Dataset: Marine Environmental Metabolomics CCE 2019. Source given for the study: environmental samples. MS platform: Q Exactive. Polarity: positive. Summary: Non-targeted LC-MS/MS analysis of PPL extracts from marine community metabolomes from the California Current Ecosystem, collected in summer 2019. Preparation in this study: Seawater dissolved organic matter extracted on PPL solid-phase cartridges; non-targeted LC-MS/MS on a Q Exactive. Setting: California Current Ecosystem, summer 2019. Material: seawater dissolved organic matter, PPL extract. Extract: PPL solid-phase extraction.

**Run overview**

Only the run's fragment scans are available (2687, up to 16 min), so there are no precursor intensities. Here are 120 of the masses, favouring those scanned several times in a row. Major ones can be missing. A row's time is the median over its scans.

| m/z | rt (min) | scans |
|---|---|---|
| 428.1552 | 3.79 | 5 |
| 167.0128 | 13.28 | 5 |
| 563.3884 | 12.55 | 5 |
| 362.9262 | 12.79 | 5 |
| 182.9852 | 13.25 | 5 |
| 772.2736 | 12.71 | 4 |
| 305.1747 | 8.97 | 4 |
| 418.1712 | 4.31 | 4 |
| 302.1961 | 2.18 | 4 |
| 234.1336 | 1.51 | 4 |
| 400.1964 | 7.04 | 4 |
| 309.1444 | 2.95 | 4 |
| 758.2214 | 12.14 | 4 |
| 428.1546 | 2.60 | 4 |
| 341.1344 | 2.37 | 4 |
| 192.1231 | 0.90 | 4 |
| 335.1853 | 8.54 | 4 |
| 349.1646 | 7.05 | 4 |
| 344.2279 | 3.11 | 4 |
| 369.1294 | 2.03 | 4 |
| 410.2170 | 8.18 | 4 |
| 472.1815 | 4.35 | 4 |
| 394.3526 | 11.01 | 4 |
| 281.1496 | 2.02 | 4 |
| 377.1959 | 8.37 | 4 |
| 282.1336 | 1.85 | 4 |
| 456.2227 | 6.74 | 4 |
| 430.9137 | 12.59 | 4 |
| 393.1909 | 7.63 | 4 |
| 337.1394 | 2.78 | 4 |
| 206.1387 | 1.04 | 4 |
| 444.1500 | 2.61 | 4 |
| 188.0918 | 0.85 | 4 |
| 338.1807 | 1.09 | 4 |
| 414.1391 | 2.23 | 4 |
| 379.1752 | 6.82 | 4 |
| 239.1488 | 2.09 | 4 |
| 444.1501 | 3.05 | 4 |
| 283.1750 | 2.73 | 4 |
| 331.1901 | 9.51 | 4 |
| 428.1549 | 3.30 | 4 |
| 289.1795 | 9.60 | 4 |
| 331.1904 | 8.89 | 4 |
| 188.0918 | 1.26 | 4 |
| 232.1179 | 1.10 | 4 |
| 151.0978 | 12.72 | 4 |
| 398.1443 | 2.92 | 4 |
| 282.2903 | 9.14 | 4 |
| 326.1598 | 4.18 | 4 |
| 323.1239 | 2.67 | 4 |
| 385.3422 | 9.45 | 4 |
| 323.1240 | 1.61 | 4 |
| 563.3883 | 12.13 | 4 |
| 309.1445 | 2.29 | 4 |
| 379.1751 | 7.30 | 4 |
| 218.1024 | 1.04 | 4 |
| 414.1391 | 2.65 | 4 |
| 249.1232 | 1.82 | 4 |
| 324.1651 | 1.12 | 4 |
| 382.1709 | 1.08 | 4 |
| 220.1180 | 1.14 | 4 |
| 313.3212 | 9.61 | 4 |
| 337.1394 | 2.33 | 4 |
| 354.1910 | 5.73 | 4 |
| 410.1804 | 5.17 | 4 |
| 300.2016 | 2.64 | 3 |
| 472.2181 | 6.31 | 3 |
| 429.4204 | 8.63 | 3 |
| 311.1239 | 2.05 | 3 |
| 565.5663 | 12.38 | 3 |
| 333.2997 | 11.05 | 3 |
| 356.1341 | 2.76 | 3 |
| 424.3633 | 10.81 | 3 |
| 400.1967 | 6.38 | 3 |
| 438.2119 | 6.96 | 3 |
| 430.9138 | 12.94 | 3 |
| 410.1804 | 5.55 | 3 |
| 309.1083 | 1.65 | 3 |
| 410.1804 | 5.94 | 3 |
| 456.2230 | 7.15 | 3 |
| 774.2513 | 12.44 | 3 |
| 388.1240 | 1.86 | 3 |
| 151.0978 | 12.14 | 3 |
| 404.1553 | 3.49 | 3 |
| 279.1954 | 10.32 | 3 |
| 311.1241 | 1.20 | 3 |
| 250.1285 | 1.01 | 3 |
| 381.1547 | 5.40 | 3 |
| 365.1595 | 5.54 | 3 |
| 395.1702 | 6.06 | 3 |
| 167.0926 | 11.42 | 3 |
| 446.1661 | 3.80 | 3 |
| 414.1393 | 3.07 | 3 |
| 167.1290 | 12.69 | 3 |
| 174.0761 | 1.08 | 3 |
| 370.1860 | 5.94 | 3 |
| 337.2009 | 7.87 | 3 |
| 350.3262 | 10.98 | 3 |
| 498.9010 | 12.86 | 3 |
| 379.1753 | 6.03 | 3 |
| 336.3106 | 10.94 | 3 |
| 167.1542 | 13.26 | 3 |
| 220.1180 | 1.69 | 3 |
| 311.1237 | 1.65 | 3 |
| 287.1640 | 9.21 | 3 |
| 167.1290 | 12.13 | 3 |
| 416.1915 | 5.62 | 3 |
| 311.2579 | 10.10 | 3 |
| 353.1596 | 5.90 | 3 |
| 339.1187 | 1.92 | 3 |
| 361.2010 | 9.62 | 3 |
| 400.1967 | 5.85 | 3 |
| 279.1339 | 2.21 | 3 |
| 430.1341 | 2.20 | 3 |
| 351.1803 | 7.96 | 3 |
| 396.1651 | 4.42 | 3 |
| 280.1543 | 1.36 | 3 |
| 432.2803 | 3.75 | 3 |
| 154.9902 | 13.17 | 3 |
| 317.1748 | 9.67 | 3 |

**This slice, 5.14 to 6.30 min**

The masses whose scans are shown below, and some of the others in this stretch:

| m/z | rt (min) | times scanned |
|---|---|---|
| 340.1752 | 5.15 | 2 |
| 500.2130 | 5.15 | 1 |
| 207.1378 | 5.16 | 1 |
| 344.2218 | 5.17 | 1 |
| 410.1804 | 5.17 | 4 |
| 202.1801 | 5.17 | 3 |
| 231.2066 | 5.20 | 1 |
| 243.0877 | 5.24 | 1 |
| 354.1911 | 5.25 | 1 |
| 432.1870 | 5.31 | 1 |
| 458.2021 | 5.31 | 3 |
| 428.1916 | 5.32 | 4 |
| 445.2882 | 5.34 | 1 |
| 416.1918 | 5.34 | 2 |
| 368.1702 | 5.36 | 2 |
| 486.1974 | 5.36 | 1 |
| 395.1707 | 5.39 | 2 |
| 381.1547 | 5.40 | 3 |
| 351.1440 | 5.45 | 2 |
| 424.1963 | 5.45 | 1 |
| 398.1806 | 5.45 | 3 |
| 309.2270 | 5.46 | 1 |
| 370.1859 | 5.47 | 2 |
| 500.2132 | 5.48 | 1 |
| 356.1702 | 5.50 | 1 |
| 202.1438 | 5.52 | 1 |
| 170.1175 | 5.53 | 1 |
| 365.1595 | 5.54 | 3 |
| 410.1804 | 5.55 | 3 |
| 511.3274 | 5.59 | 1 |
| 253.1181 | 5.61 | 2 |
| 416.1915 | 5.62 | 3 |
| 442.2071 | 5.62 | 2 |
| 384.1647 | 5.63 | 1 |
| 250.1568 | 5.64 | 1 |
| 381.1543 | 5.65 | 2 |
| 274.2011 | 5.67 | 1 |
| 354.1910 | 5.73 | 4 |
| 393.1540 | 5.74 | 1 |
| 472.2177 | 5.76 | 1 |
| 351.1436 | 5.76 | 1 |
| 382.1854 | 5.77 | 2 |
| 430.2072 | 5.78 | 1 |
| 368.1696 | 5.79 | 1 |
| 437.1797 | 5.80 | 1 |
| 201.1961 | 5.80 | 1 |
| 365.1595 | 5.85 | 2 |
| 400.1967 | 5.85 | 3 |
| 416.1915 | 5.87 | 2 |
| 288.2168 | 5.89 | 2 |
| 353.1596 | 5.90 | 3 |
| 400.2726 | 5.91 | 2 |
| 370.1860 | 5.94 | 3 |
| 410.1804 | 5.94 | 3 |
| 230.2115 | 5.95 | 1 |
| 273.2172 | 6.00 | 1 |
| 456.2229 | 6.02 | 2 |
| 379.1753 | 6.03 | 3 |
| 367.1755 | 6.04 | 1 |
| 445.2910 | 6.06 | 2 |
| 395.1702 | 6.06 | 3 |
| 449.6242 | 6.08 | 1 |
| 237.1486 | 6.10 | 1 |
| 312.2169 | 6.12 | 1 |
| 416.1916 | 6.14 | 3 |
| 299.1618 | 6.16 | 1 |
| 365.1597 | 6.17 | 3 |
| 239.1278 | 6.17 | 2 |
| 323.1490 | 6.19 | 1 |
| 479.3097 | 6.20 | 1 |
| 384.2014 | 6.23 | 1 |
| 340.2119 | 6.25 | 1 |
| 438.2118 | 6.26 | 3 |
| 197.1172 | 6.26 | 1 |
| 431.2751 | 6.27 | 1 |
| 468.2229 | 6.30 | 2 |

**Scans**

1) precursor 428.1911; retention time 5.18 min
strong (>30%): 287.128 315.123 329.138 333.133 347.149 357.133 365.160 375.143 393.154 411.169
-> Ion C20H30NO9+, likely [M+NH4]+ of C20H26O9; structure open. (p = 0.99)

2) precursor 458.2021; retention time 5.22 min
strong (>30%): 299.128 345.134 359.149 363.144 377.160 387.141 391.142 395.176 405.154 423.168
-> Ion C21H32NO10+, likely [M+NH4]+ of C21H28O10; structure open. (p = 0.97)

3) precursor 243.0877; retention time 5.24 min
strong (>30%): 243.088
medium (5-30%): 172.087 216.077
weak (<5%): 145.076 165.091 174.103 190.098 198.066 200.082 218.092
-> Putatively lumichrome (C12H10N4O2, [M+H]+): Cc1cc2nc3[nH]c(=O)[nH]c(=O)c3nc2cc1C. Class: Organoheterocyclic compounds > Pteridines and derivatives.

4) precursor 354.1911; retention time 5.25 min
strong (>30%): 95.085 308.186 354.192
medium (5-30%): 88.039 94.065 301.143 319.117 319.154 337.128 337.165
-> Neutral losses: NH3 to 337.165, H2O + NH3 to 319.154, CH2O2 to 308.186. Ion C18H28NO6+, likely [M+H]+ of C18H27NO6; structure open.

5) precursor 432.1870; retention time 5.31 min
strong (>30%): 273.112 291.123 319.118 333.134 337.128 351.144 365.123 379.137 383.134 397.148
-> Composition C19H30NO10+; not identified further. (p = 0.95)

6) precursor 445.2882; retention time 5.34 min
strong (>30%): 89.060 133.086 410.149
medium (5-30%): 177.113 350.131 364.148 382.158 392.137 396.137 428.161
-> By mass alone: 133.086 C6H13O3+, 89.060 C4H9O2+. No confident formula. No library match.

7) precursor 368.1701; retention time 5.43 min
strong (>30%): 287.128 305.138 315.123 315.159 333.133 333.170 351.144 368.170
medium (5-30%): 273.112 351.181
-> Composition C18H26NO7+; not identified further. (p = 1.00)

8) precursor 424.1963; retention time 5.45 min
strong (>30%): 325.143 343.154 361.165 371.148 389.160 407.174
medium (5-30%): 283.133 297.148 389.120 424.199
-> Ion C21H30NO8+, likely [M+NH4]+ of C21H26O8; structure open. (p = 0.94)

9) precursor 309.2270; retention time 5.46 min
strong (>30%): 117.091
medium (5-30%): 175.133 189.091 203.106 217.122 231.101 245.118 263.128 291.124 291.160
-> Ion C15H33O6+, likely [M+H]+ of C15H32O6; structure open. Much of the strong signal is not assigned to this ion.

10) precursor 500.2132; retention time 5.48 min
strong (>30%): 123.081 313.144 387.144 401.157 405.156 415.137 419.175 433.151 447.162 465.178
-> Composition C23H34NO11+; not identified further. (p = 1.00)

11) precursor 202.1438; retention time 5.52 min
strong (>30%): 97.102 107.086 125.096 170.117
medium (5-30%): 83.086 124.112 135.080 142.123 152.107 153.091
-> Ion C10H20NO3+, likely [M+H]+ of C10H19NO3; structure open. (p = 0.99). Class: Fatty Acyls.
Ranked candidates for C10H19NO3 [M+H]+:
  methyl 9-amino-9-oxononanoate, COC(=O)CCCCCCCC(N)=O (0.42)
  10-amino-10-oxodecanoic acid, NC(=O)CCCCCCCCC(=O)O (0.03)
  8-amino-3,6-dimethyl-8-oxooctanoic acid, CC(CCC(C)CC(=O)O)CC(N)=O (0.03)
  none of these (0.52)

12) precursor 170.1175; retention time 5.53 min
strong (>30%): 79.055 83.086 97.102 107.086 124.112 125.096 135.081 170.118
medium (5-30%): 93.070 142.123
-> Composition C9H16NO2+; not identified further. May be an in-source fragment. (p = 1.00)

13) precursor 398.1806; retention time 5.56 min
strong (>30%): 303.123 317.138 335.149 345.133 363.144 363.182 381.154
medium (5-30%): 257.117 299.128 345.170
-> Neutral losses: NH3 to 381.154, H2O + NH3 to 363.144. Ion C19H28NO8+, likely [M+NH4]+ of C19H24O8; structure open. (p = 0.99)

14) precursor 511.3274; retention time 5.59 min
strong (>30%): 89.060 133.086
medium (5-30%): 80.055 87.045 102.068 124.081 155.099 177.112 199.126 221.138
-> By mass alone: 133.086 C6H13O3+, 89.060 C4H9O2+, 87.045 C4H7O2+. Formula candidates: C28H47O8+ 0.32. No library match.

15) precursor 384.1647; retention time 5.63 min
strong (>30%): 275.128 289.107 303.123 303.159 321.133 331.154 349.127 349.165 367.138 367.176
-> Ion C18H26NO8+, likely [M+NH4]+ of C18H22O8; structure open. (p = 0.96)

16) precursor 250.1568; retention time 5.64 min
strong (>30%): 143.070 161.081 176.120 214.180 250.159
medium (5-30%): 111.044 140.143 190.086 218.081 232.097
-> Neutral losses: HCl to 214.180. Tentative composition C12H25ClNO2+. (p = 0.62)

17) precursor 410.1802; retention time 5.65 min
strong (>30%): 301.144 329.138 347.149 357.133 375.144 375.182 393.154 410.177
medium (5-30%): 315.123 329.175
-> Neutral losses: NH3 to 393.154, H2O + NH3 to 375.144. Ion C20H28NO8+, likely [M+NH4]+ of C20H24O8; structure open. (p = 0.96)

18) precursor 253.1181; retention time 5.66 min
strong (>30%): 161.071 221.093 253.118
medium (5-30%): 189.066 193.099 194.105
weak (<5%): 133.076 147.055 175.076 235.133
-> Ion C12H17N2O4+, likely [M+H]+ of C12H16N2O4; structure open. (p = 0.98).
Ranked candidates for C12H16N2O4 [M+H]+:
  methyl 3-[5-(3-methoxy-3-oxopropyl)pyrazin-2-yl]propanoate, COC(=O)CCc1cnc(CCC(=O)OC)cn1 (0.11)
  none of these (0.89)

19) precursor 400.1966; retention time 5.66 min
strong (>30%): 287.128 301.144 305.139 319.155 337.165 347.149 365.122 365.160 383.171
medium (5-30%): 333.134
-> Composition C19H30NO8+; not identified further. (p = 1.00)

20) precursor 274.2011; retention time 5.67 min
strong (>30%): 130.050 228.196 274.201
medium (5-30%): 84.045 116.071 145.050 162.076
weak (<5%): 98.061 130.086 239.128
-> Ion C14H28NO4+, likely [M+H]+ of C14H27NO4; structure open. (p = 0.98).
Ranked candidates for C14H27NO4 [M+H]+:
  CCCCCC(CC)NC(CCCC(=O)O)C(=O)O (0.28)
  CCCCCCC(C)NC(CCCC(=O)O)C(=O)O (in silico) (0.03)
  none of these (0.69)

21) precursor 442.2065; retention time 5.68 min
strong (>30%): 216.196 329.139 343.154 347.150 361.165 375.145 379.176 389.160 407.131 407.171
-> Composition C21H32NO9+; not identified further. (p = 0.99)

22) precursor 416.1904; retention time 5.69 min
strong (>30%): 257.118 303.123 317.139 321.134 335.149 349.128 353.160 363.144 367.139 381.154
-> Ion C19H30NO9+, likely [M+NH4]+ of C19H26O9; structure open. (p = 0.97)

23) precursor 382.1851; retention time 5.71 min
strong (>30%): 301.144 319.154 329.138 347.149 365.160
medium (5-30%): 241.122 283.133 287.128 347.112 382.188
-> Ion C19H28NO7+, likely [M+NH4]+ of C19H24O7; structure open. (p = 0.96)

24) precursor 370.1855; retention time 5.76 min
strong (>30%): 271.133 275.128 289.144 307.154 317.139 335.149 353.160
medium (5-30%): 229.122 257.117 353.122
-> Ion C18H28NO7+, likely [M+NH4]+ of C18H24O7; structure open. (p = 0.98)

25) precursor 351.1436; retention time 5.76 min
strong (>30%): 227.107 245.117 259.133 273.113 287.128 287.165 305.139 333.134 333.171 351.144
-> Composition C18H23O7+; not identified further. (p = 1.00)

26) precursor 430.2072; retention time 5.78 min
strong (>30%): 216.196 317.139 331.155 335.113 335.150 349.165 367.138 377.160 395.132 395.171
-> Composition C20H32NO9+; not identified further. (p = 1.00)

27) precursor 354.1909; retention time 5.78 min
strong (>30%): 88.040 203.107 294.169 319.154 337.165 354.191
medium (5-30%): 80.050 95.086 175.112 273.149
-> Composition C18H28NO6+; not identified further. (p = 1.00)

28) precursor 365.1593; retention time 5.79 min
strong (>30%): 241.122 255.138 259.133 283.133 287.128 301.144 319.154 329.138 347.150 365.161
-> Ion C19H25O7+, likely [M+H]+ of C19H24O7; structure open. (p = 0.94)

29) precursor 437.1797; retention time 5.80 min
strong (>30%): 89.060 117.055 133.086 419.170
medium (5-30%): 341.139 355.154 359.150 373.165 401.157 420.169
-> Neutral losses: H2O to 419.170, CH2O2 + H2O to 373.165. Tentative composition C22H29O9+. This ion alone may not settle the call. (p = 0.77)

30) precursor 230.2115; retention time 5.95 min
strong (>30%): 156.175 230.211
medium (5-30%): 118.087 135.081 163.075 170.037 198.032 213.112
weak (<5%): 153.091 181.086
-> Ion C13H28NO2+, likely [M+H]+ of C13H27NO2; structure open. (p = 0.90)

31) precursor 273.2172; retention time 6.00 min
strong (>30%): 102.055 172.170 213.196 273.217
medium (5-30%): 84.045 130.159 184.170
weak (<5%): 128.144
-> Ion C14H29N2O3+, likely [M+H]+ of C14H28N2O3; structure open. (p = 0.99). Class: Carboxylic acids and derivatives.
Ranked candidates for C14H28N2O3 [M+H]+:
  CCCCCCCCNC(=O)CCNCCC(=O)O (in silico) (0.17)
  none of these (0.83)

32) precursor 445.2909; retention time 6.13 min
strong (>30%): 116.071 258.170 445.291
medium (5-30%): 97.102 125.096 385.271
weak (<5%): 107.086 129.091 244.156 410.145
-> Tentative composition C22H41N2O7+. (p = 0.59)

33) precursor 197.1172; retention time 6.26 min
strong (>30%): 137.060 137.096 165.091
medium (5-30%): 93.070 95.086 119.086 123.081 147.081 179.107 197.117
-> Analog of Methyl jasmonate (CCC=CCC1C(=O)CCC1CC(=O)OC); mass difference -28.0313, -C2H4. Ion C11H17O3+, neutral C11H16O3. The scaffold is a hypothesis.

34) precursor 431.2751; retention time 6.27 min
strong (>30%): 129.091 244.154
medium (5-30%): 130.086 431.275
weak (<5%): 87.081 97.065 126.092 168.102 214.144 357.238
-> Tentative composition C21H39N2O7+. (p = 0.81)

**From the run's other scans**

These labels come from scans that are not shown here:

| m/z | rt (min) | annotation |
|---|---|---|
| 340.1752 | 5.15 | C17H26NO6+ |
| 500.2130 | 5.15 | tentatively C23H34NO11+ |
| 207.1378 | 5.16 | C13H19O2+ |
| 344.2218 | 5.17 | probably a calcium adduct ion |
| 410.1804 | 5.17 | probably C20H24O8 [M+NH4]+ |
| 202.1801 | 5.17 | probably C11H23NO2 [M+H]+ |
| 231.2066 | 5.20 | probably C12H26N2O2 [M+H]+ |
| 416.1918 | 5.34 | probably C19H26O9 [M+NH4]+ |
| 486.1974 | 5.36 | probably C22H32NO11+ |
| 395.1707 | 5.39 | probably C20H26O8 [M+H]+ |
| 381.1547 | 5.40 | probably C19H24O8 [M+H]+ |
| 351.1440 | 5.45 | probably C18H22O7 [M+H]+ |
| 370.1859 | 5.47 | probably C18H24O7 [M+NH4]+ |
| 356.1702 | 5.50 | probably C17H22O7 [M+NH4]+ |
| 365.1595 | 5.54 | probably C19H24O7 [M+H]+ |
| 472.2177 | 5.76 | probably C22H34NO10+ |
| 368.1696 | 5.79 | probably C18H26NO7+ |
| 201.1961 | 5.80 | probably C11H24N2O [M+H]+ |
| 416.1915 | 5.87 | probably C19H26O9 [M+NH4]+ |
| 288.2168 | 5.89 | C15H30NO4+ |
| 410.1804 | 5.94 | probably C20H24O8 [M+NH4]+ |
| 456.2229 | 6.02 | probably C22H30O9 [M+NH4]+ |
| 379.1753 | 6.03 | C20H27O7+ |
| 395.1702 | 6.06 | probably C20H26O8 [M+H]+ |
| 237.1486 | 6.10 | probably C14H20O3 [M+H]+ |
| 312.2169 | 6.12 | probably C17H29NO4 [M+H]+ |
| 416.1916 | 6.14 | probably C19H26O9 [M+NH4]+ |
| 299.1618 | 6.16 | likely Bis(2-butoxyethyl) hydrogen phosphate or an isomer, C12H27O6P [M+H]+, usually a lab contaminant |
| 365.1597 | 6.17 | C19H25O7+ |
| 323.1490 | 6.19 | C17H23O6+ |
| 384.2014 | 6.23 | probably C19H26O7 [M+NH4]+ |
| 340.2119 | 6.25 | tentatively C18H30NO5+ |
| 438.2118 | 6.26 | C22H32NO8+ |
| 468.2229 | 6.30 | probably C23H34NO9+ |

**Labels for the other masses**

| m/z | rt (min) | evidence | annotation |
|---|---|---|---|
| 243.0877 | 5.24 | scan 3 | putatively lumichrome, C12H10N4O2 [M+H]+ |
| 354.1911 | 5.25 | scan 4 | probably C18H27NO6 [M+H]+ |
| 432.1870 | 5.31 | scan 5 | C19H30NO10+ |
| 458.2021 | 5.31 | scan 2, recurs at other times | probably C21H28O10 [M+NH4]+ (perhaps background, or a peak's tail) |
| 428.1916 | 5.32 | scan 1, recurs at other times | probably C20H26O9 [M+NH4]+ (perhaps background, or a peak's tail) |
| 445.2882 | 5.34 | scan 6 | unknown |
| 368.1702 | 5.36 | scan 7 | C18H26NO7+ |
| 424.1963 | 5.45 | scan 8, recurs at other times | probably C21H26O8 [M+NH4]+ (perhaps background, or a peak's tail) |
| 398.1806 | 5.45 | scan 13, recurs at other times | probably C19H24O8 [M+NH4]+ (perhaps background, or a peak's tail) |
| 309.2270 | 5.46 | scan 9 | probably C15H32O6 [M+H]+ (the spectrum may be mixed) |
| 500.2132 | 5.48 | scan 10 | C23H34NO11+ |
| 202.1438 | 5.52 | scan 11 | probably C10H19NO3 [M+H]+ |
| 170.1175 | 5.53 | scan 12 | C9H16NO2+ |
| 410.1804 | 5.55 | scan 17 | probably C20H24O8 [M+NH4]+ |
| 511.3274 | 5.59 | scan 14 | unknown |
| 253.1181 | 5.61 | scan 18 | probably C12H16N2O4 [M+H]+ |
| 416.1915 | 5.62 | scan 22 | probably C19H26O9 [M+NH4]+ |
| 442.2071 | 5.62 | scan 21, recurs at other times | C21H32NO9+ (perhaps background, or a peak's tail) |
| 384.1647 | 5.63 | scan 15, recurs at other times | probably C18H22O8 [M+NH4]+ (perhaps background, or a peak's tail) |
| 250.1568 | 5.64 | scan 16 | tentatively C12H25ClNO2+ |
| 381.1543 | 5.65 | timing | probably [M+H-H2O]+ of the molecule that gives 416.1915 (C19H26O9) |
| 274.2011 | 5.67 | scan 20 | probably C14H27NO4 [M+H]+ |
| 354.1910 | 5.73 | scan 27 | C18H28NO6+ |
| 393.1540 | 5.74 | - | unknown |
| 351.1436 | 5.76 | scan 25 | C18H23O7+ |
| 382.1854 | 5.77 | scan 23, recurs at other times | probably C19H24O7 [M+NH4]+ (perhaps background, or a peak's tail) |
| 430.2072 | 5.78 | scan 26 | C20H32NO9+ |
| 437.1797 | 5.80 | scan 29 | tentatively C22H29O9+ |
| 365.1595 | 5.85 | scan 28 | probably C19H24O7 [M+H]+ |
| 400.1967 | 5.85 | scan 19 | C19H30NO8+ |
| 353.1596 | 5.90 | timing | probably [M+H]+ of the molecule that gives 370.1860 (C18H24O7) |
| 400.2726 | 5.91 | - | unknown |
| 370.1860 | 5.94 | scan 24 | probably C18H24O7 [M+NH4]+ |
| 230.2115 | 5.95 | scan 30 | probably C13H27NO2 [M+H]+ |
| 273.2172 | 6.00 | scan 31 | probably C14H28N2O3 [M+H]+ |
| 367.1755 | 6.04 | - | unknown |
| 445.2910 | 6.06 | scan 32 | tentatively C22H41N2O7+ |
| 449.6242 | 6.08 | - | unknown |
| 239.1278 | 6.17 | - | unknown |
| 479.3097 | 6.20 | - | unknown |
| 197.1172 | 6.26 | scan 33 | C11H17O3+ |
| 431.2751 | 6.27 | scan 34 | tentatively C21H39N2O7+ |

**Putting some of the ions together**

- At 5.62 min, 2 masses probably come from one molecule, C19H26O9: 416.1915 [M+NH4]+ and 381.1543 [M+H-H2O]+.
- At 5.94 min, 2 masses probably come from one molecule, C18H24O7: 370.1860 [M+NH4]+ and 353.1596 [M+H]+.